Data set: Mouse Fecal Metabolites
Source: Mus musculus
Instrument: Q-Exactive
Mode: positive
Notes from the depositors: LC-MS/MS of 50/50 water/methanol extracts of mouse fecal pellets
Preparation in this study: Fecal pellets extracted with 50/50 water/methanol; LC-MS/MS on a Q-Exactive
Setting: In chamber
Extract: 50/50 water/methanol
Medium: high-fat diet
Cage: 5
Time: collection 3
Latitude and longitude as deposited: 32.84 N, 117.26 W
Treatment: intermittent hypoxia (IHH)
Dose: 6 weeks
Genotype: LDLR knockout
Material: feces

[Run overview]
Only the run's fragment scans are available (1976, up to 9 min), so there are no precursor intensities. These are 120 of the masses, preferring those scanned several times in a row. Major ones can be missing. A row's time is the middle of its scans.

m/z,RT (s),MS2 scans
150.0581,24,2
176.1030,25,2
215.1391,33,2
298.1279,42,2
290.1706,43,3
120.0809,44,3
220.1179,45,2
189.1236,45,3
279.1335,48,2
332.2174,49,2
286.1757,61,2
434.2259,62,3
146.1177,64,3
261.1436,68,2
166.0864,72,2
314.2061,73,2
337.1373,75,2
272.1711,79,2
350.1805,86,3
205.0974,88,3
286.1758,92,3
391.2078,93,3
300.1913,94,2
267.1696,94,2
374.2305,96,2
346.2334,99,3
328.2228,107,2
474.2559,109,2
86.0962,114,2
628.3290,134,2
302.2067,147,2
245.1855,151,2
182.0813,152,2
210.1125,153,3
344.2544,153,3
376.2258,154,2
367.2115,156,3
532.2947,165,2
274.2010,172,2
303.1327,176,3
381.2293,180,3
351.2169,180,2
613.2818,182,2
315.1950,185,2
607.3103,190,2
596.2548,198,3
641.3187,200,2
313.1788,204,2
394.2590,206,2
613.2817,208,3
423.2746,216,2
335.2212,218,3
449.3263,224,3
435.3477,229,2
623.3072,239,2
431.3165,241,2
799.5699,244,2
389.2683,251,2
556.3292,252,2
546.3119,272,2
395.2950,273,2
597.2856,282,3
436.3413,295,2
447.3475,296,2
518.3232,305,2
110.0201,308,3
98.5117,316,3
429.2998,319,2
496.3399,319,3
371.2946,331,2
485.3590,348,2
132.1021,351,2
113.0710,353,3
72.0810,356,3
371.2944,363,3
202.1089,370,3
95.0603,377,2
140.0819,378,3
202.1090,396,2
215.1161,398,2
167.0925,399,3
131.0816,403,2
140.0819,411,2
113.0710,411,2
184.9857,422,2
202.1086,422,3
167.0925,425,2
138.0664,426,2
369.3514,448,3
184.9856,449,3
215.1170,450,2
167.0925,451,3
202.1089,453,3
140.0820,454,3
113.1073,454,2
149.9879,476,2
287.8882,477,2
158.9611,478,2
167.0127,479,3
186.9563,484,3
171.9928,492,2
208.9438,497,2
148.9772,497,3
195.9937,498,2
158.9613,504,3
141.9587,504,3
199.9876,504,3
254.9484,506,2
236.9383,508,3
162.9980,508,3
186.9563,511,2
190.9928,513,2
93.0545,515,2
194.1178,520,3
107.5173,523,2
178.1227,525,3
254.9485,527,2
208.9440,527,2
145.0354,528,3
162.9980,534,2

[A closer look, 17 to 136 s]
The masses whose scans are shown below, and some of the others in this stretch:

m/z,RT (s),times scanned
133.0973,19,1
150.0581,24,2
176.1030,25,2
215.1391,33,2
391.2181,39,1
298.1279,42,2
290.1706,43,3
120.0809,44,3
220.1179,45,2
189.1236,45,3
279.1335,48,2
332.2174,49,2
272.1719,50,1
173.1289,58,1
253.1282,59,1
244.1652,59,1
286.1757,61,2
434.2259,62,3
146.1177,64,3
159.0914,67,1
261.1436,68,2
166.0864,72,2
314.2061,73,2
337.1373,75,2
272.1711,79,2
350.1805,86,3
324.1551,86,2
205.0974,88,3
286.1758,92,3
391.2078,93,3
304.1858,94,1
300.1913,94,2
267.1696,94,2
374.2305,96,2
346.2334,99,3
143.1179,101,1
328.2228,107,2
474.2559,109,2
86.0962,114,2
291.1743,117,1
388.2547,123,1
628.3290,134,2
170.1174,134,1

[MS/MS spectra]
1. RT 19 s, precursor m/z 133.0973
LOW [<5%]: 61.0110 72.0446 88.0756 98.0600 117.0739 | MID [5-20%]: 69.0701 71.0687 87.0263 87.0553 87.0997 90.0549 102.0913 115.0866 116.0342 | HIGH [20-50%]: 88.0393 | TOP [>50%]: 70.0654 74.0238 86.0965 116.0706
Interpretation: Ion formula C5H13N2O2+; adduct and structure open.
Fragment ions:
  m/z 70.0654 C4H8N+ (CH5NO2 lost)
  m/z 72.0446 C3H6NO+ (C2H7NO lost)
  m/z 74.0238 C2H4NO2+ (C3H9N lost)
  m/z 87.0553 C3H7N2O+ (C2H6O lost)
  m/z 88.0393 C3H6NO2+ (C2H7N lost)
  m/z 90.0549 C3H8NO2+ (C2H5N lost)
  m/z 115.0866 C5H11N2O+ (H2O lost)
  m/z 116.0706 C5H10NO2+ (NH3 lost)

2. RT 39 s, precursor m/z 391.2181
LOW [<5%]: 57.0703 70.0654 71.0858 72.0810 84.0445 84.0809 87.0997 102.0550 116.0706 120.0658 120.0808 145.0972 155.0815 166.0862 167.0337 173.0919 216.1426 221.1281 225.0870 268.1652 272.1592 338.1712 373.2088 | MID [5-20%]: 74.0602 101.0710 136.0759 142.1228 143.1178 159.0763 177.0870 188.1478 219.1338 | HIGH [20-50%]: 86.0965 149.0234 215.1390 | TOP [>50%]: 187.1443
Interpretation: Ion C16H31N4O7+, likely [M+H]+ of C16H30N4O7; structure open. Likely class: Polypeptides.
Fragment ions:
  m/z 74.0602 C3H8NO+
  m/z 86.0965 C5H12N+
  m/z 101.0710 C4H9N2O+
  m/z 136.0759 C8H10NO+
  m/z 142.1228 C8H16NO+
  m/z 143.1178 C7H15N2O+
  m/z 149.0234 C8H5O3+
  m/z 159.0763 C6H11N2O3+
  m/z 177.0870 C6H13N2O4+
  m/z 187.1443 C9H19N2O2+
  m/z 215.1390 C10H19N2O3+
  m/z 219.1338 C9H19N2O4+

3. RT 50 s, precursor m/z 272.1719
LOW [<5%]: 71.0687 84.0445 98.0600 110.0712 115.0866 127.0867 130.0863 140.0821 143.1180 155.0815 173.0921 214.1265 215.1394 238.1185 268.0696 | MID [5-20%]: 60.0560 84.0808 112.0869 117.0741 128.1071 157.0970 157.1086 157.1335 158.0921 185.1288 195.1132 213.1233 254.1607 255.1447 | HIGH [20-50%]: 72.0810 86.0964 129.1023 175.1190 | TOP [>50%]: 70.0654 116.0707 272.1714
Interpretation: Ion formula C11H22N5O3+; adduct and structure open. Likely class: Carboxylic acids and derivatives.
Fragment ions:
  m/z 70.0654 C4H8N+
  m/z 72.0810 C4H10N+
  m/z 84.0808 C5H10N+
  m/z 86.0964 C5H12N+
  m/z 98.0600 C5H8NO+
  m/z 112.0869 C5H10N3+
  m/z 115.0866 C5H11N2O+
  m/z 116.0707 C5H10NO2+
  m/z 127.0867 C6H11N2O+
  m/z 128.1071 C7H14NO+
  m/z 129.1023 C6H13N2O+
  m/z 157.0970 C7H13N2O2+
  m/z 157.1086 C6H13N4O+
  m/z 157.1335 C8H17N2O+
  m/z 158.0921 C6H12N3O2+
  m/z 175.1190 C6H15N4O2+ (C5H7NO lost)
  m/z 185.1288 C9H17N2O2+ (C2H5N3O lost)
  m/z 195.1132 C10H15N2O2+ (CH7N3O lost)
  m/z 213.1233 C10H17N2O3+ (CH5N3 lost)
  m/z 254.1607 C11H20N5O2+ (H2O lost)
  m/z 255.1447 C11H19N4O3+ (NH3 lost)
  m/z 272.1714 C11H22N5O3+ (precursor)

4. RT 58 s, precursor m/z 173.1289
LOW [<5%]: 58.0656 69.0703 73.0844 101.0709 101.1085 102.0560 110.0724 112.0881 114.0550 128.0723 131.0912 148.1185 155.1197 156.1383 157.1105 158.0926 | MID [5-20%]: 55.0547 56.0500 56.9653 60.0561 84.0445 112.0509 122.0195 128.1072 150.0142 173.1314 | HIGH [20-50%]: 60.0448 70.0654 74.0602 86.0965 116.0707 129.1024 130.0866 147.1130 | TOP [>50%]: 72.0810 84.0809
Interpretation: Ion formula C8H17N2O2+; adduct and structure open. Likely class: Carboxylic acids and derivatives.
Fragment ions:
  m/z 55.0547 C4H7+
  m/z 56.0500 C3H6N+
  m/z 58.0656 C3H8N+
  m/z 60.0448 C2H6NO+
  m/z 69.0703 C5H9+
  m/z 70.0654 C4H8N+
  m/z 72.0810 C4H10N+
  m/z 74.0602 C3H8NO+ (C5H9NO lost)
  m/z 84.0445 C4H6NO+ (C4H11NO lost)
  m/z 84.0809 C5H10N+ (C3H7NO2 lost)
  m/z 86.0965 C5H12N+ (C3H5NO2 lost)
  m/z 101.0709 C4H9N2O+ (C4H8O lost)
  m/z 102.0560 C4H8NO2+ (C4H9N lost)
  m/z 114.0550 C5H8NO2+ (C3H9N lost)
  m/z 116.0707 C5H10NO2+ (C3H7N lost)
  m/z 128.1072 C7H14NO+ (CH3NO lost)
  m/z 129.1024 C6H13N2O+ (C2H4O lost)
  m/z 130.0866 C6H12NO2+ (C2H5N lost)
  m/z 147.1130 C6H15N2O2+ (C2H2 lost)

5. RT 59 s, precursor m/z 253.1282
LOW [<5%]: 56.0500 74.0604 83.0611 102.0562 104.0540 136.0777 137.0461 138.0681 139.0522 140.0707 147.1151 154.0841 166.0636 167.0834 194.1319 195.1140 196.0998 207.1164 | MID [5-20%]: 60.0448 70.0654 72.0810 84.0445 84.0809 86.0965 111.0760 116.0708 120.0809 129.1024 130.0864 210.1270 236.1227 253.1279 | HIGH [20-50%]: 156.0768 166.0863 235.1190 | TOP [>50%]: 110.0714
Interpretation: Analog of Histidinyl-Leucine (CC(C)CC(NC(=O)C(N)Cc1c[nH]cn1)C(=O)O); mass difference -16.0313, -CH4. (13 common, 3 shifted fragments) Formula C11H16N4O3, [M+H]+. The formula is firmer than the structure.
Fragment ions:
  m/z 56.0500 C3H6N+
  m/z 70.0654 C4H8N+
  m/z 72.0810 C4H10N+
  m/z 83.0611 C4H7N2+
  m/z 84.0445 C4H6NO+
  m/z 84.0809 C5H10N+
  m/z 86.0965 C5H12N+
  m/z 110.0714 C5H8N3+
  m/z 116.0708 C5H10NO2+
  m/z 120.0809 C8H10N+
  m/z 129.1024 C6H13N2O+
  m/z 130.0864 C6H12NO2+
  m/z 137.0461 C5H5N4O+
  m/z 140.0707 C7H10NO2+
  m/z 156.0768 C6H10N3O2+ (C5H7NO lost)
  m/z 195.1140 C10H15N2O2+ (CH2N2O lost)
  m/z 235.1190 C11H15N4O2+ (H2O lost)
  m/z 253.1279 C11H17N4O3+ (precursor)

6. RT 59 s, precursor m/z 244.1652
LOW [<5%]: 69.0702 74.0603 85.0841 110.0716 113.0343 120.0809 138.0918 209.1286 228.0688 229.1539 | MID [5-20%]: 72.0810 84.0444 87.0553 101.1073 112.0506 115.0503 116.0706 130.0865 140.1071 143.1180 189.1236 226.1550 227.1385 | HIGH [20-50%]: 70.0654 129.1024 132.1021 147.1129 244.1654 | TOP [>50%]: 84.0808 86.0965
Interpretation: Ion C11H22N3O3+, likely [M+H]+ of C11H21N3O3; structure open. Likely class: Carboxylic acids and derivatives.
Possible structures for C11H21N3O3 [M+H]+ (probability):
  Lysylproline, NCCCCC(N)C(=O)N1CCCC1C(=O)O, p=31%
  other, p=69%
Fragment ions:
  m/z 70.0654 C4H8N+
  m/z 72.0810 C4H10N+
  m/z 84.0444 C4H6NO+
  m/z 84.0808 C5H10N+
  m/z 86.0965 C5H12N+
  m/z 87.0553 C3H7N2O+
  m/z 101.1073 C5H13N2+
  m/z 112.0506 C4H6N3O+
  m/z 115.0503 C4H7N2O2+
  m/z 116.0706 C5H10NO2+
  m/z 129.1024 C6H13N2O+
  m/z 130.0865 C6H12NO2+
  m/z 132.1021 C6H14NO2+
  m/z 140.1071 C8H14NO+
  m/z 143.1180 C7H15N2O+
  m/z 147.1129 C6H15N2O2+ (C5H7NO lost)
  m/z 189.1236 C8H17N2O3+ (C3H5N lost)
  m/z 226.1550 C11H20N3O2+ (H2O lost)
  m/z 227.1385 C11H19N2O3+ (NH3 lost)
  m/z 244.1654 C11H22N3O3+ (precursor)

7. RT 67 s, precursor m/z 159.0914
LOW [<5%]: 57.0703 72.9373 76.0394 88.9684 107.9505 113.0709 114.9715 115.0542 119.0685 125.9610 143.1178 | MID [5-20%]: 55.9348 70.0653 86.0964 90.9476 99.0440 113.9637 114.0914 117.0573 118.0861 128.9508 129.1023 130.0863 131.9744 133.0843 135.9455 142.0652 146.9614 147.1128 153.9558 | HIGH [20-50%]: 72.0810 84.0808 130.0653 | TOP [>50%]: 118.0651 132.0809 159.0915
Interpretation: Ion formula C10H11N2+; adduct and structure open.
Fragment ions:
  m/z 70.0653 C4H8N+ (C6H3N lost)
  m/z 118.0651 C8H8N+ (C2H3N lost)
  m/z 130.0653 C9H8N+ (CH3N lost)
  m/z 132.0809 C9H10N+ (HCN lost)
  m/z 142.0652 C10H8N+ (NH3 lost)
  m/z 159.0915 C10H11N2+ (precursor)

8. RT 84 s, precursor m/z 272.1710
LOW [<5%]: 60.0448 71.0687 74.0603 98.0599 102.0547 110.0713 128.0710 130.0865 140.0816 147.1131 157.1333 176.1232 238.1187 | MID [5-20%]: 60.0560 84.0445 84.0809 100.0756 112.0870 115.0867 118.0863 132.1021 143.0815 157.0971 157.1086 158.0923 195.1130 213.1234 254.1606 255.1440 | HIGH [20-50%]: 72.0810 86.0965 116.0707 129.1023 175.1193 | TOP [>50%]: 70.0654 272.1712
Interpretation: Ion formula C11H22N5O3+; adduct and structure open. Likely class: Carboxylic acids and derivatives.
Fragment ions:
  m/z 60.0448 C2H6NO+
  m/z 70.0654 C4H8N+
  m/z 72.0810 C4H10N+
  m/z 74.0603 C3H8NO+
  m/z 84.0445 C4H6NO+
  m/z 84.0809 C5H10N+
  m/z 86.0965 C5H12N+
  m/z 98.0599 C5H8NO+
  m/z 100.0756 C5H10NO+
  m/z 110.0713 C5H8N3+
  m/z 112.0870 C5H10N3+
  m/z 115.0867 C5H11N2O+
  m/z 116.0707 C5H10NO2+
  m/z 118.0863 C5H12NO2+
  m/z 129.1023 C6H13N2O+
  m/z 130.0865 C6H12NO2+
  m/z 132.1021 C6H14NO2+
  m/z 140.0816 C6H10N3O+
  m/z 143.0815 C6H11N2O2+
  m/z 157.0971 C7H13N2O2+
  m/z 157.1086 C6H13N4O+
  m/z 158.0923 C6H12N3O2+
  m/z 175.1193 C6H15N4O2+ (C5H7NO lost)
  m/z 195.1130 C10H15N2O2+ (CH7N3O lost)
  m/z 213.1234 C10H17N2O3+ (CH5N3 lost)
  m/z 254.1606 C11H20N5O2+ (H2O lost)
  m/z 255.1440 C11H19N4O3+ (NH3 lost)
  m/z 272.1712 C11H22N5O3+ (precursor)

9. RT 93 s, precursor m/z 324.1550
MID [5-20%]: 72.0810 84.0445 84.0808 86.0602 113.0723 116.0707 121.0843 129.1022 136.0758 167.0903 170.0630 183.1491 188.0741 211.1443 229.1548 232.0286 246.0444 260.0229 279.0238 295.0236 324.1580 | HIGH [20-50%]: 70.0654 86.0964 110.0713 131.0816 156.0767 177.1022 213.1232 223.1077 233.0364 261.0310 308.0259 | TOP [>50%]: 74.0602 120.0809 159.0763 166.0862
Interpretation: [M+H]+ of C15H21N3O5; probably Thr-Gly-Phe, CC(O)C(N)C(=O)NCC(=O)NC(Cc1ccccc1)C(=O)O or a near isomer. Likely class: Polypeptides.
Fragment ions:
  m/z 70.0654 C4H8N+
  m/z 72.0810 C4H10N+
  m/z 74.0602 C3H8NO+
  m/z 84.0445 C4H6NO+
  m/z 84.0808 C5H10N+
  m/z 86.0602 C4H8NO+
  m/z 86.0964 C5H12N+
  m/z 110.0713 C5H8N3+
  m/z 116.0707 C5H10NO2+
  m/z 120.0809 C8H10N+
  m/z 129.1022 C6H13N2O+
  m/z 131.0816 C5H11N2O2+
  m/z 136.0758 C8H10NO+
  m/z 156.0767 C6H10N3O2+
  m/z 159.0763 C6H11N2O3+
  m/z 166.0862 C9H12NO2+
  m/z 177.1022 C10H13N2O+
  m/z 183.1491 C10H19N2O+
  m/z 211.1443 C11H19N2O2+
  m/z 213.1232 C10H17N2O3+
  m/z 223.1077 C11H15N2O3+
  m/z 324.1580 C15H22N3O5+ (precursor)

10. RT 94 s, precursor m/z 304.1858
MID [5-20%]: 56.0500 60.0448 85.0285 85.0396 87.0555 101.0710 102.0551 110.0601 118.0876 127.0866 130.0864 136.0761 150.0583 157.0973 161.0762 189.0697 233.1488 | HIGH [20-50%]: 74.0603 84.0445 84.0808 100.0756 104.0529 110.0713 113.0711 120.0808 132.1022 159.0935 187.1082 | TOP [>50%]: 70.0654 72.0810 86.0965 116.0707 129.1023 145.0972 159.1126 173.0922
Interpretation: Ion C13H26N3O5+, likely [M+H]+ of C13H25N3O5; structure open.
Fragment ions:
  m/z 56.0500 C3H6N+
  m/z 60.0448 C2H6NO+
  m/z 70.0654 C4H8N+
  m/z 72.0810 C4H10N+
  m/z 74.0603 C3H8NO+
  m/z 84.0445 C4H6NO+
  m/z 84.0808 C5H10N+
  m/z 85.0285 C4H5O2+
  m/z 85.0396 C3H5N2O+
  m/z 86.0965 C5H12N+
  m/z 87.0555 C3H7N2O+
  m/z 100.0756 C5H10NO+
  m/z 101.0710 C4H9N2O+
  m/z 102.0551 C4H8NO2+
  m/z 110.0601 C6H8NO+
  m/z 110.0713 C5H8N3+
  m/z 113.0711 C5H9N2O+
  m/z 116.0707 C5H10NO2+
  m/z 120.0808 C8H10N+
  m/z 127.0866 C6H11N2O+
  m/z 129.1023 C6H13N2O+
  m/z 130.0864 C6H12NO2+
  m/z 132.1022 C6H14NO2+
  m/z 136.0761 C8H10NO+
  m/z 145.0972 C6H13N2O2+
  m/z 157.0973 C7H13N2O2+
  m/z 159.1126 C7H15N2O2+
  m/z 173.0922 C7H13N2O3+
  m/z 187.1082 C8H15N2O3+
  m/z 233.1488 C10H21N2O4+ (C3H5NO lost)

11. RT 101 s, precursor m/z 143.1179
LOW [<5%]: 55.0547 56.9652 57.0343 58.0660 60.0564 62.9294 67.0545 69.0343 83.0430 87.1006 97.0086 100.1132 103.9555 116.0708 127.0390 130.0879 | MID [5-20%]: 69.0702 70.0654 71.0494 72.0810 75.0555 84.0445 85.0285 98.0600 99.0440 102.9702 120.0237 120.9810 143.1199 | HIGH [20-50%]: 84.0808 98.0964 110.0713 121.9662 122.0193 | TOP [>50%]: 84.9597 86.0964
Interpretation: Tentative composition C7H15N2O+.
Fragment ions:
  m/z 67.0545 C5H7+ (C2H8N2O lost)
  m/z 69.0702 C5H9+ (C2H6N2O lost)
  m/z 70.0654 C4H8N+ (C3H7NO lost)
  m/z 71.0494 C4H7O+ (C3H8N2 lost)
  m/z 72.0810 C4H10N+ (C3H5NO lost)
  m/z 75.0555 C2H7N2O+ (C5H8 lost)
  m/z 84.0445 C4H6NO+ (C3H9N lost)
  m/z 84.0808 C5H10N+ (C2H5NO lost)
  m/z 86.0964 C5H12N+ (C2H3NO lost)
  m/z 98.0600 C5H8NO+ (C2H7N lost)
  m/z 98.0964 C6H12N+ (CH3NO lost)

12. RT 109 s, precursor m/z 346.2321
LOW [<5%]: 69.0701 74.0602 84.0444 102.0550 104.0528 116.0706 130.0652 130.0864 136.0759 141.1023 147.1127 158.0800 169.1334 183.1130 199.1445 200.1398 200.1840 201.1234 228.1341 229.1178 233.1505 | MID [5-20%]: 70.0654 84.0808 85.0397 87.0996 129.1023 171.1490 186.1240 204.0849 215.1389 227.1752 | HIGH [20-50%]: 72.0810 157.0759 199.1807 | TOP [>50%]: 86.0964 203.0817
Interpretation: Ion C16H32N3O5+, likely [M+H]+ of C16H31N3O5; structure open. Likely class: Polypeptides.
Fragment ions:
  m/z 70.0654 C4H8N+
  m/z 72.0810 C4H10N+
  m/z 84.0808 C5H10N+
  m/z 85.0397 C3H5N2O+
  m/z 86.0964 C5H12N+
  m/z 116.0706 C5H10NO2+
  m/z 129.1023 C6H13N2O+
  m/z 157.0759 C10H9N2+
  m/z 171.1490 C9H19N2O+
  m/z 183.1130 C9H15N2O2+
  m/z 186.1240 C8H16N3O2+
  m/z 199.1807 C11H23N2O+
  m/z 200.1398 C9H18N3O2+
  m/z 201.1234 C9H17N2O3+
  m/z 215.1389 C10H19N2O3+
  m/z 227.1752 C12H23N2O2+

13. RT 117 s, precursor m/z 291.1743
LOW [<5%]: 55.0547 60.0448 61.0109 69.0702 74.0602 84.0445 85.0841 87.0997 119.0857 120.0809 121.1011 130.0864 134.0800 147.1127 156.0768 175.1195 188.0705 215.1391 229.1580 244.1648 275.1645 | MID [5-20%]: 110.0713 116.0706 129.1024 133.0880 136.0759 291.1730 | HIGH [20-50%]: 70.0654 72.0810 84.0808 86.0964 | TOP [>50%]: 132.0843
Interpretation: Ion C13H27N2O3S+, likely [M+H]+ of C13H26N2O3S; structure open. Likely class: Carboxylic acids and derivatives.
Fragment ions:
  m/z 70.0654 C4H8N+
  m/z 72.0810 C4H10N+
  m/z 84.0445 C4H6NO+
  m/z 84.0808 C5H10N+
  m/z 86.0964 C5H12N+
  m/z 116.0706 C5H10NO2+
  m/z 120.0809 C8H10N+
  m/z 129.1024 C6H13N2O+
  m/z 130.0864 C6H12NO2+
  m/z 132.0843 C6H14NS+
  m/z 136.0759 C8H10NO+
  m/z 215.1391 C10H19N2O3+ (C3H8S lost)
  m/z 291.1730 C13H27N2O3S+ (precursor)

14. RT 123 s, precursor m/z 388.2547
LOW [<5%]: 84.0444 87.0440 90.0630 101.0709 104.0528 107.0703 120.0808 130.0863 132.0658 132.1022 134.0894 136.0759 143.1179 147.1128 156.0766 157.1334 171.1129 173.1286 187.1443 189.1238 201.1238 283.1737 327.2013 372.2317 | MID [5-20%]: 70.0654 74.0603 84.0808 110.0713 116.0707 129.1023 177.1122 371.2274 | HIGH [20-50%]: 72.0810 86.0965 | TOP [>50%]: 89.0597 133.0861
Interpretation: Ion formula C16H38NO9+; adduct and structure open.
Fragment ions:
  m/z 89.0597 C4H9O2+
  m/z 133.0861 C6H13O3+
  m/z 177.1122 C8H17O4+
  m/z 371.2274 C16H35O9+ (NH3 lost)

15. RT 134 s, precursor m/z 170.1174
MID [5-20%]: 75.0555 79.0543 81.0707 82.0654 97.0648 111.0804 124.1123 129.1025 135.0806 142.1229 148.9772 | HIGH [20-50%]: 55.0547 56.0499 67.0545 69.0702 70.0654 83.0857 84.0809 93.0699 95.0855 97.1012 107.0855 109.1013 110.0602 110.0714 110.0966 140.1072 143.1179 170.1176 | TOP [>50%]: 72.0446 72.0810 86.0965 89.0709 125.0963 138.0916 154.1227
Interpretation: Ion formula C9H16NO2+; adduct and structure open.
Fragment ions:
  m/z 55.0547 C4H7+
  m/z 56.0499 C3H6N+
  m/z 67.0545 C5H7+
  m/z 69.0702 C5H9+
  m/z 70.0654 C4H8N+
  m/z 72.0446 C3H6NO+ (C6H10O lost)
  m/z 72.0810 C4H10N+ (C5H6O2 lost)
  m/z 79.0543 C6H7+ (C3H9NO2 lost)
  m/z 81.0707 C6H9+ (C3H7NO2 lost)
  m/z 82.0654 C5H8N+ (C4H8O2 lost)
  m/z 83.0857 C6H11+ (C3H5NO2 lost)
  m/z 84.0809 C5H10N+ (C4H6O2 lost)
  m/z 86.0965 C5H12N+ (C4H4O2 lost)
  m/z 93.0699 C7H9+ (C2H7NO2 lost)
  m/z 95.0855 C7H11+ (C2H5NO2 lost)
  m/z 97.0648 C6H9O+ (C3H7NO lost)
  m/z 97.1012 C7H13+ (C2H3NO2 lost)
  m/z 107.0855 C8H11+ (CH5NO2 lost)
  m/z 109.1013 C8H13+ (CH3NO2 lost)
  m/z 110.0602 C6H8NO+ (C3H8O lost)
  m/z 110.0966 C7H12N+ (C2H4O2 lost)
  m/z 111.0804 C7H11O+ (C2H5NO lost)
  m/z 124.1123 C8H14N+ (CH2O2 lost)
  m/z 125.0963 C8H13O+ (CH3NO lost)
  m/z 135.0806 C9H11O+ (H2O + NH3 lost)
  m/z 138.0916 C8H12NO+ (CH4O lost)
  m/z 140.1072 C8H14NO+ (CH2O lost)
  m/z 142.1229 C8H16NO+ (CO lost)
  m/z 170.1176 C9H16NO2+ (precursor)

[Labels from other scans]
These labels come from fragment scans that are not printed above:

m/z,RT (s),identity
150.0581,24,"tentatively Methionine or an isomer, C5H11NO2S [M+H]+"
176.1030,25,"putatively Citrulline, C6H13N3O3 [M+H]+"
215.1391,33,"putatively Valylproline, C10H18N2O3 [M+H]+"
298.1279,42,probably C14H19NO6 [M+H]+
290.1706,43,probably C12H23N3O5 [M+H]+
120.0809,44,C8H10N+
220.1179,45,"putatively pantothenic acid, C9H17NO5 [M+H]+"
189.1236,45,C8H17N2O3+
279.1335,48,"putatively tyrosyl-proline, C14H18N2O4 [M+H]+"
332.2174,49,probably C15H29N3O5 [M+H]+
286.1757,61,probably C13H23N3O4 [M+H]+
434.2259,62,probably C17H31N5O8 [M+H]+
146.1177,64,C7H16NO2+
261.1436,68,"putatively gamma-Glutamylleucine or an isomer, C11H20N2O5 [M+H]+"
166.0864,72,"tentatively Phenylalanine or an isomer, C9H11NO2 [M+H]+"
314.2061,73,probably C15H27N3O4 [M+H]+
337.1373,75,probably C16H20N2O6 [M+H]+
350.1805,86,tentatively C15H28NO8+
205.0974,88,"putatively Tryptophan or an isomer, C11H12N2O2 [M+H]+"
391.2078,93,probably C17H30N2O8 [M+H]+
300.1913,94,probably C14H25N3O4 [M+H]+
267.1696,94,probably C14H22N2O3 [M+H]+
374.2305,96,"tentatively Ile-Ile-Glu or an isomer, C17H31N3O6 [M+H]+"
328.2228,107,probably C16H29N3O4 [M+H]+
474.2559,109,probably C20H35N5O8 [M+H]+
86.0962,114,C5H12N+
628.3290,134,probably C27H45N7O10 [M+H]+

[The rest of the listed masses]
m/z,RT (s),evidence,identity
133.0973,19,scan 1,C5H13N2O2+
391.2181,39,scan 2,probably C16H30N4O7 [M+H]+
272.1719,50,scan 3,C11H22N5O3+
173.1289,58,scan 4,C8H17N2O2+
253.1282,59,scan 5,probably C11H16N4O3 [M+H]+
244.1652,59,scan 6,probably C11H21N3O3 [M+H]+
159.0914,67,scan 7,C10H11N2+
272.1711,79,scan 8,C11H22N5O3+
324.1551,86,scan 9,"likely Thr-Gly-Phe or an isomer, C15H21N3O5 [M+H]+"
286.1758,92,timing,probably [M+H-H2O]+ of the molecule that gives 304.1858 (C13H25N3O5)
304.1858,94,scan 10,probably C13H25N3O5 [M+H]+
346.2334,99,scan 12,probably C16H31N3O5 [M+H]+
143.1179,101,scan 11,tentatively C7H15N2O+
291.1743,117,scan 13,probably C13H26N2O3S [M+H]+
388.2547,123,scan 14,C16H38NO9+
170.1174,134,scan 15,C9H16NO2+

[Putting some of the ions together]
- At 94 s, 2 masses probably come from one molecule, C13H25N3O5: 304.1858 [M+H]+ and 286.1758 [M+H-H2O]+.